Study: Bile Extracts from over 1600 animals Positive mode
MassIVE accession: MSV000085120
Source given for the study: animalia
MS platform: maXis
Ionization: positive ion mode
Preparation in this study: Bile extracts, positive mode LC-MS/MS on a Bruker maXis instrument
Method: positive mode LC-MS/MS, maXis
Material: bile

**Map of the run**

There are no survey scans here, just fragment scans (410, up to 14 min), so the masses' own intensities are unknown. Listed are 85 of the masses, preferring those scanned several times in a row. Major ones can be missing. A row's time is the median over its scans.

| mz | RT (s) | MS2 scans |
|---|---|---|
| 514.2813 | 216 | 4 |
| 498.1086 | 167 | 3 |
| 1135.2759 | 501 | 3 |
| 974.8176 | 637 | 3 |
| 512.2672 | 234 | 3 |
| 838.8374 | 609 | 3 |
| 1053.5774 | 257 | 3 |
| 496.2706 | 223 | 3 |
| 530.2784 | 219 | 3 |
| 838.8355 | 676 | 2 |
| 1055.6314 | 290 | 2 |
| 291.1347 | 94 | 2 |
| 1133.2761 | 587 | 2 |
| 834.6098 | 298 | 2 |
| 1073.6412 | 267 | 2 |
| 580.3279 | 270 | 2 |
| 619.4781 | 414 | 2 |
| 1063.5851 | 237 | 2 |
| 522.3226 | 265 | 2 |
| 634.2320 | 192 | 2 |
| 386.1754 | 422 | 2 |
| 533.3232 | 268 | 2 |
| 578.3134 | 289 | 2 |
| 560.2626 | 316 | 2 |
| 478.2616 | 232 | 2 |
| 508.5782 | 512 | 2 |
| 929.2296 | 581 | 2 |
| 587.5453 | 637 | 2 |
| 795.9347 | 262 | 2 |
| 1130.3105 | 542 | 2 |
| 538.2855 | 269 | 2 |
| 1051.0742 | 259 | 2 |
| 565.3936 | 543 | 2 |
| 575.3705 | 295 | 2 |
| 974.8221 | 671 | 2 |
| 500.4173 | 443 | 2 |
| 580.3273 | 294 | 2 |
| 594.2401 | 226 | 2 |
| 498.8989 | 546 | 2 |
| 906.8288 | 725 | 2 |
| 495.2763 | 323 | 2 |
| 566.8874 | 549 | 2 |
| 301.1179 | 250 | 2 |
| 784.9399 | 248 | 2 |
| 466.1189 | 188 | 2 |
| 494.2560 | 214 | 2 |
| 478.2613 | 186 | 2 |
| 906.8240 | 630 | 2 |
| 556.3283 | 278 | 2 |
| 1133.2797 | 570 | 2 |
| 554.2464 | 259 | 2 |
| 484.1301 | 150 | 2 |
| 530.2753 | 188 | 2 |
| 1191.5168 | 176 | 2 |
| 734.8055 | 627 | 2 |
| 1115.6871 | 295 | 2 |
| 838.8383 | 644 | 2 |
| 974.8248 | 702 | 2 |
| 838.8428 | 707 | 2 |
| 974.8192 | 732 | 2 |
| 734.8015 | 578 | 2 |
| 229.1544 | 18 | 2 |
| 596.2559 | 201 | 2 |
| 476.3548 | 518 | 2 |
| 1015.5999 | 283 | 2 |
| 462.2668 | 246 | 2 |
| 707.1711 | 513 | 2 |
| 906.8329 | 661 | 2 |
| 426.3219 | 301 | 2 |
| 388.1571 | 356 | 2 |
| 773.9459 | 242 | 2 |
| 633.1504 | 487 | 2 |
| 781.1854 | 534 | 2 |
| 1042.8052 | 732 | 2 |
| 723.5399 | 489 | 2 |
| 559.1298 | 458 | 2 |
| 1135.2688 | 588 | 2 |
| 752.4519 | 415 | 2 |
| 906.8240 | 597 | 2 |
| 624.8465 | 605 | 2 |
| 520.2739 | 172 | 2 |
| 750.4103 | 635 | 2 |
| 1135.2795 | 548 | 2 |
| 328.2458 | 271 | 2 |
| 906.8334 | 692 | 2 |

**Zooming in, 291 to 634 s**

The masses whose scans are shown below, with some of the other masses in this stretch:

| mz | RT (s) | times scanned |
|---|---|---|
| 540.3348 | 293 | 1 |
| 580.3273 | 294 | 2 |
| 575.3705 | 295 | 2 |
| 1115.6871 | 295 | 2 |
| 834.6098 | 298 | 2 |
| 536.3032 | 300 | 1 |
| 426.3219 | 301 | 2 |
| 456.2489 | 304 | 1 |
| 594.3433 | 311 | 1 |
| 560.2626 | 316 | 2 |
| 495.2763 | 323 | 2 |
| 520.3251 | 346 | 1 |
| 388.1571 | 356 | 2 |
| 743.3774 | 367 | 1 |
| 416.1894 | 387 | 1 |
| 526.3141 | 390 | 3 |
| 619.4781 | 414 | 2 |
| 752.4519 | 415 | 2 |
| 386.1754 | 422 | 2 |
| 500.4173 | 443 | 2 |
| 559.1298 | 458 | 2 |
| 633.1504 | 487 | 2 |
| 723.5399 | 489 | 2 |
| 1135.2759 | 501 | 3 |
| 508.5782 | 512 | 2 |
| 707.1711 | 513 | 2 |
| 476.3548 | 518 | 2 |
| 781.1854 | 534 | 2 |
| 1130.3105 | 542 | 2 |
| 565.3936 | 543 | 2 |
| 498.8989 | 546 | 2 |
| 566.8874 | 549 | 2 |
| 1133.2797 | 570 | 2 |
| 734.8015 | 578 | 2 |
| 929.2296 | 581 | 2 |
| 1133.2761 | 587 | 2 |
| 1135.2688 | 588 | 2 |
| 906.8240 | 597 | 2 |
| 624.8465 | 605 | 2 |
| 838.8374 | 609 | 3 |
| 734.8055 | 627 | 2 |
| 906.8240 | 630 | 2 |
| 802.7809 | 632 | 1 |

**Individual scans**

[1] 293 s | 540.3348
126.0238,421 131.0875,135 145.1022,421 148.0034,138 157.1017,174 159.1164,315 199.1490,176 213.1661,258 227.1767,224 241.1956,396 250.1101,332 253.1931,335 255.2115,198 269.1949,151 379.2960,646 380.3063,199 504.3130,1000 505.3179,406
Ion formula C29H50NO6S+; adduct and structure open. (p = 0.99). Likely class: Steroids and steroid derivatives.
Annotated peaks: m/z 145.1022 C11H13+ | m/z 157.1017 C12H13+ | m/z 159.1164 C12H15+ | m/z 199.1490 C15H19+ | m/z 213.1661 C13H25S+ | m/z 241.1956 C18H25+ | m/z 250.1101 C10H20NO4S+ | m/z 253.1931 C19H25+ | m/z 255.2115 C19H27+ | m/z 269.1949 C16H29OS+ | m/z 504.3130 C29H46NO4S+ loss of 2 H2O

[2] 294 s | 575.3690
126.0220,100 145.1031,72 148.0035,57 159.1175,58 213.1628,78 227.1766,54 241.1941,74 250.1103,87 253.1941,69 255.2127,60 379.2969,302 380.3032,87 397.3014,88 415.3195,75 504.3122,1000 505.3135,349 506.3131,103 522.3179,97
Likely formula C29H51NO7S ([M+NH4]+, ion C29H55N2O7S+). (p = 0.97). Likely class: Steroids and steroid derivatives.
Annotated peaks: m/z 126.0220 C2H8NO3S+ | m/z 159.1175 C12H15+ | m/z 213.1628 C16H21+ | m/z 227.1766 C12H23N2O2+ | m/z 241.1941 C18H25+ | m/z 250.1103 C10H20NO4S+ | m/z 253.1941 C19H25+ | m/z 506.3131 C25H48NO7S+ loss of C4H7N
Chance of each structure for C29H51NO7S [M+NH4]+: CC(CCCC(C)C1CCC2C3C(O)CC4CC(O)CCC4(C)C3CC(O)C12C)C(=O)NCCS(=O)(=O)O 0.47 | not listed 0.53

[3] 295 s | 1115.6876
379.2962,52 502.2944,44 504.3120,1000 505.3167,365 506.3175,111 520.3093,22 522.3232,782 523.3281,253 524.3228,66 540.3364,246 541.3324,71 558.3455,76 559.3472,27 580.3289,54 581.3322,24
Comes out with scan 2, and together they fit one molecule, C29H51NO7S, as [M+NH4]+ there and [2M+H]+ here. That would make the ion C58H103N2O14S2+.

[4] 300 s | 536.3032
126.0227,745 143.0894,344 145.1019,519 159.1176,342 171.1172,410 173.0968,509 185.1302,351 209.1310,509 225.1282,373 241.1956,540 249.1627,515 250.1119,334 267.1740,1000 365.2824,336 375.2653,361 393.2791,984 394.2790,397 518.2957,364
Ion formula C29H46NO6S+; adduct and structure open. (p = 0.95). Likely class: Steroids and steroid derivatives.
Annotated peaks: m/z 126.0227 C2H8NO3S+ | m/z 143.0894 C8H15S+ | m/z 145.1019 C11H13+ | m/z 159.1176 C12H15+ | m/z 171.1172 C13H15+ | m/z 173.0968 C12H13O+ | m/z 209.1310 C16H17+ | m/z 225.1282 C16H17O+ | m/z 241.1956 C18H25+ | m/z 249.1627 C19H21+ | m/z 250.1119 C10H20NO4S+ | m/z 267.1740 C19H23O+ | m/z 365.2824 C26H37O+ loss of C3H9NO5S | m/z 393.2791 C27H37O2+ | m/z 394.2790 C23H40NO2S+ loss of C6H6O4 | m/z 518.2957 C29H44NO5S+ loss of H2O

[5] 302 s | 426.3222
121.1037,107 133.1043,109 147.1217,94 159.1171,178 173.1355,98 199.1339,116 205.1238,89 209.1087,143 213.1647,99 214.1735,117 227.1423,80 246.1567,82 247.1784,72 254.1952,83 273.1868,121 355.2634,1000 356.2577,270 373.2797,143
Tentative composition C24H44NO5+. (p = 0.89). Likely class: Steroids and steroid derivatives.
Annotated peaks: m/z 159.1171 C12H15+ | m/z 199.1339 C11H19O3+ | m/z 205.1238 C13H17O2+ | m/z 213.1647 C16H21+ | m/z 227.1423 C16H19O+ | m/z 355.2634 C24H35O2+ | m/z 356.2577 C23H34NO2+

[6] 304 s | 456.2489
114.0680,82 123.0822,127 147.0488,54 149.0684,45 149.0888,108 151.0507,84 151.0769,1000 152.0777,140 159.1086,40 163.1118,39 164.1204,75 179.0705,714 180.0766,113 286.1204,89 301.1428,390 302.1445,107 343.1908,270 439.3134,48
Tentative composition C25H34N3O5+. (p = 0.54).
Annotated peaks: m/z 151.0507 C7H7N2O2+ | m/z 151.0769 C9H11O2+ | m/z 179.0705 C10H11O3+ | m/z 301.1428 C18H21O4+ loss of C7H13N3O | m/z 343.1908 C21H27O4+ loss of C4H7N3O

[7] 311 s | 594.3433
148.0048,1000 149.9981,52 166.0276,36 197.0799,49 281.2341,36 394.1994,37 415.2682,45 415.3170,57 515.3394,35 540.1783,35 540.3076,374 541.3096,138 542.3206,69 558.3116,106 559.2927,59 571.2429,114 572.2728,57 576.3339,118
Tentative composition C30H53NNaO7S+. (p = 0.54).
Annotated peaks: m/z 148.0048 C2H7NNaO3S+ | m/z 149.9981 C5H5NNaOS+ | m/z 415.3170 C25H44NaO3+ loss of C5H9NO4S | m/z 576.3339 C30H51NNaO6S+ loss of H2O

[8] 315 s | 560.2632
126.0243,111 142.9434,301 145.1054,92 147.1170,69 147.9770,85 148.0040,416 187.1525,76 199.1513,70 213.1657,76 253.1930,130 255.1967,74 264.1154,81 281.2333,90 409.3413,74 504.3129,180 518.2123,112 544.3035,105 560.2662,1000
Fragments with one fitting formula: 147.1170 C11H15+.

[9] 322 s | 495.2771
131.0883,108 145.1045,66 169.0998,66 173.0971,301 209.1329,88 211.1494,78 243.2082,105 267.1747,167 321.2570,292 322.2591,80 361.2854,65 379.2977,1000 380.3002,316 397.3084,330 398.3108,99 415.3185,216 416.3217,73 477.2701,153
Ion formula C27H43O6S+; adduct and structure open. (p = 0.96).
Annotated peaks: m/z 131.0883 C7H15S+ | m/z 145.1045 C8H17S+ | m/z 173.0971 C12H13O+ | m/z 209.1329 C16H17+ | m/z 211.1494 C16H19+ | m/z 267.1747 C19H23O+ | m/z 321.2570 C24H33+ | m/z 397.3084 C27H41O2+ loss of H2O4S | m/z 415.3185 C27H43O3+ loss of SO3 | m/z 477.2701 C27H41O5S+ loss of H2O

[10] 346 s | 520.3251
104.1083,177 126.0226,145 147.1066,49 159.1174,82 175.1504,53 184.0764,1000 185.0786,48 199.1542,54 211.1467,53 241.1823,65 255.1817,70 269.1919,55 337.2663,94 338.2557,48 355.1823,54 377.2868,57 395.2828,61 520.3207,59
Fragments with one fitting formula: 159.1174 C12H15+, 104.1083 C5H14NO+. Often a marker: 104.1083 (choline); isomers are possible.

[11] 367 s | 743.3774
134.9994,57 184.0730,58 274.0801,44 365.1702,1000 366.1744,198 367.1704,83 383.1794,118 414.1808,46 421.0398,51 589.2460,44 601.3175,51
Unassigned.

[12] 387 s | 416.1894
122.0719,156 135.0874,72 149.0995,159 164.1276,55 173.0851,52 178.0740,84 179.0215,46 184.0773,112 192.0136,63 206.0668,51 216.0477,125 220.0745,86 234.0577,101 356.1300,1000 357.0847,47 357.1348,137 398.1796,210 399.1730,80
Mass differences fit H2O to 398.1796. Fragments with one fitting formula: 164.1276 C7H18NO3+.

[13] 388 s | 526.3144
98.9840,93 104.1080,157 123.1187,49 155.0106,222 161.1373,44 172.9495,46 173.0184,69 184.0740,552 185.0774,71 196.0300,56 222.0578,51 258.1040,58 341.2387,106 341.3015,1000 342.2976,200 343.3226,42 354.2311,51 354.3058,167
Ion formula C24H49NO9P+; adduct and structure open. (p = 1.00). Likely class: Glycerophospholipids.
Annotated peaks: m/z 98.9840 H4O4P+ | m/z 104.1080 C5H14NO+ | m/z 155.0106 C3H8O5P+ | m/z 184.0740 C5H15NO4P+ | m/z 342.2976 C20H40NO3+ loss of C4H9O6P | m/z 343.3226 C21H43O3+ loss of C3H6NO6P

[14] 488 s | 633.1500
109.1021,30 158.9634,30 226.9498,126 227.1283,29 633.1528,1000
Likely siloxane background ion. A better scan would help confirm this. (p = 0.93)

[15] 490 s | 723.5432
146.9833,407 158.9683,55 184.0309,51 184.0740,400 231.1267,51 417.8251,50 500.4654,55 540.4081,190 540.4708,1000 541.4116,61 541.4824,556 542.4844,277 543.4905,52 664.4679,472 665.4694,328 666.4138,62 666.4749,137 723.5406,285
Likely formula C39H77N2O6P ([M+Na]+, ion C39H77N2NaO6P+). (p = 0.95). Likely class: Sphingolipids.
Annotated peaks: m/z 664.4679 C36H68NNaO6P+ loss of C3H9N | m/z 665.4694 C35H67N2NaO6P+ loss of C4H10 | m/z 723.5406 C39H77N2NaO6P+ precursor

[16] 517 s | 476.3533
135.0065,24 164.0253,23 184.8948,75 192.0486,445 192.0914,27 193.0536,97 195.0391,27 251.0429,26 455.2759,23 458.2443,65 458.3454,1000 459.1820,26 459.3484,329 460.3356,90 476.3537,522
Tentative composition C30H47NNaO2+. This ion alone may not settle the call.

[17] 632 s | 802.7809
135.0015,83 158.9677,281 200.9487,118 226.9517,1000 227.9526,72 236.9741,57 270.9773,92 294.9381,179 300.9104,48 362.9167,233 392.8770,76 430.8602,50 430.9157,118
Likely salt cluster ion: C9H13O20Cl2Na11K+. (p = 0.68)

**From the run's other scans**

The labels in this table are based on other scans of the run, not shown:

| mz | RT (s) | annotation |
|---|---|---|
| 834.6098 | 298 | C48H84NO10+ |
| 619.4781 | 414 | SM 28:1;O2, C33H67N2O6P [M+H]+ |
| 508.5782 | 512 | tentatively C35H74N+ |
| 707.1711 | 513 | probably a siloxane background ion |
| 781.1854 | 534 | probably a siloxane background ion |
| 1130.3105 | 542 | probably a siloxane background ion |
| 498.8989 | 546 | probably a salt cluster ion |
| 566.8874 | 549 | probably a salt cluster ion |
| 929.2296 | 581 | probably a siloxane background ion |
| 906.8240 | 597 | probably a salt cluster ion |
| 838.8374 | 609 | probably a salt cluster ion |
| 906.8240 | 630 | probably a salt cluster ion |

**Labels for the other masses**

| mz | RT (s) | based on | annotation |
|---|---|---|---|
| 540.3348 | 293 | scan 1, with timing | probably [M+H-H2O]+ of the molecule that gives 575.3705 (C29H51NO7S) |
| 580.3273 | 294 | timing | probably [M+Na]+ of the molecule that gives 575.3705 (C29H51NO7S) |
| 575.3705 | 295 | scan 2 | probably C29H51NO7S [M+NH4]+ |
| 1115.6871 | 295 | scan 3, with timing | probably [2M+H]+ of the molecule that gives 575.3705 (C29H51NO7S) |
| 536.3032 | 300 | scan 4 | C29H46NO6S+ |
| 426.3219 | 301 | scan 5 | tentatively C24H44NO5+ |
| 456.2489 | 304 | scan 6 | tentatively C25H34N3O5+ |
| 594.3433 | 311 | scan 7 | tentatively C30H53NNaO7S+ |
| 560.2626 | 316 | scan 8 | unlabelled |
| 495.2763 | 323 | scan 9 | C27H43O6S+ |
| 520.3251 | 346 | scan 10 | unlabelled |
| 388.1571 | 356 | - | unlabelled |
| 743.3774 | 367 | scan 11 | unlabelled |
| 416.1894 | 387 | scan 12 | unlabelled |
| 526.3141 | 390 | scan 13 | C24H49NO9P+ |
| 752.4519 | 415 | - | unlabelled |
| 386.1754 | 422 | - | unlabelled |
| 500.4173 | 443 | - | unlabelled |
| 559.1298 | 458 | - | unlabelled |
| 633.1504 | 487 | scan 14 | probably a siloxane background ion |
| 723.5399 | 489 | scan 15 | probably C39H77N2O6P [M+Na]+ |
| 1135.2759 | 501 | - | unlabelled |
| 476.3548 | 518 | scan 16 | tentatively C30H47NNaO2+ |
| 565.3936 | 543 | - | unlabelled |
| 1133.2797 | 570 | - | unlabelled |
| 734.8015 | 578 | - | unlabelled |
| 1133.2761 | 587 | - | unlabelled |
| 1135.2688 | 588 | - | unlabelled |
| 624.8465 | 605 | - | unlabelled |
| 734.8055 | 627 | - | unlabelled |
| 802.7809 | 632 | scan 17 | probably a salt cluster ion |

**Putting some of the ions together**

- At 295 s, 4 masses probably come from one molecule, C29H51NO7S: 575.3705 [M+NH4]+, 580.3273 [M+Na]+, 540.3348 [M+H-H2O]+ and 1115.6871 [2M+H]+.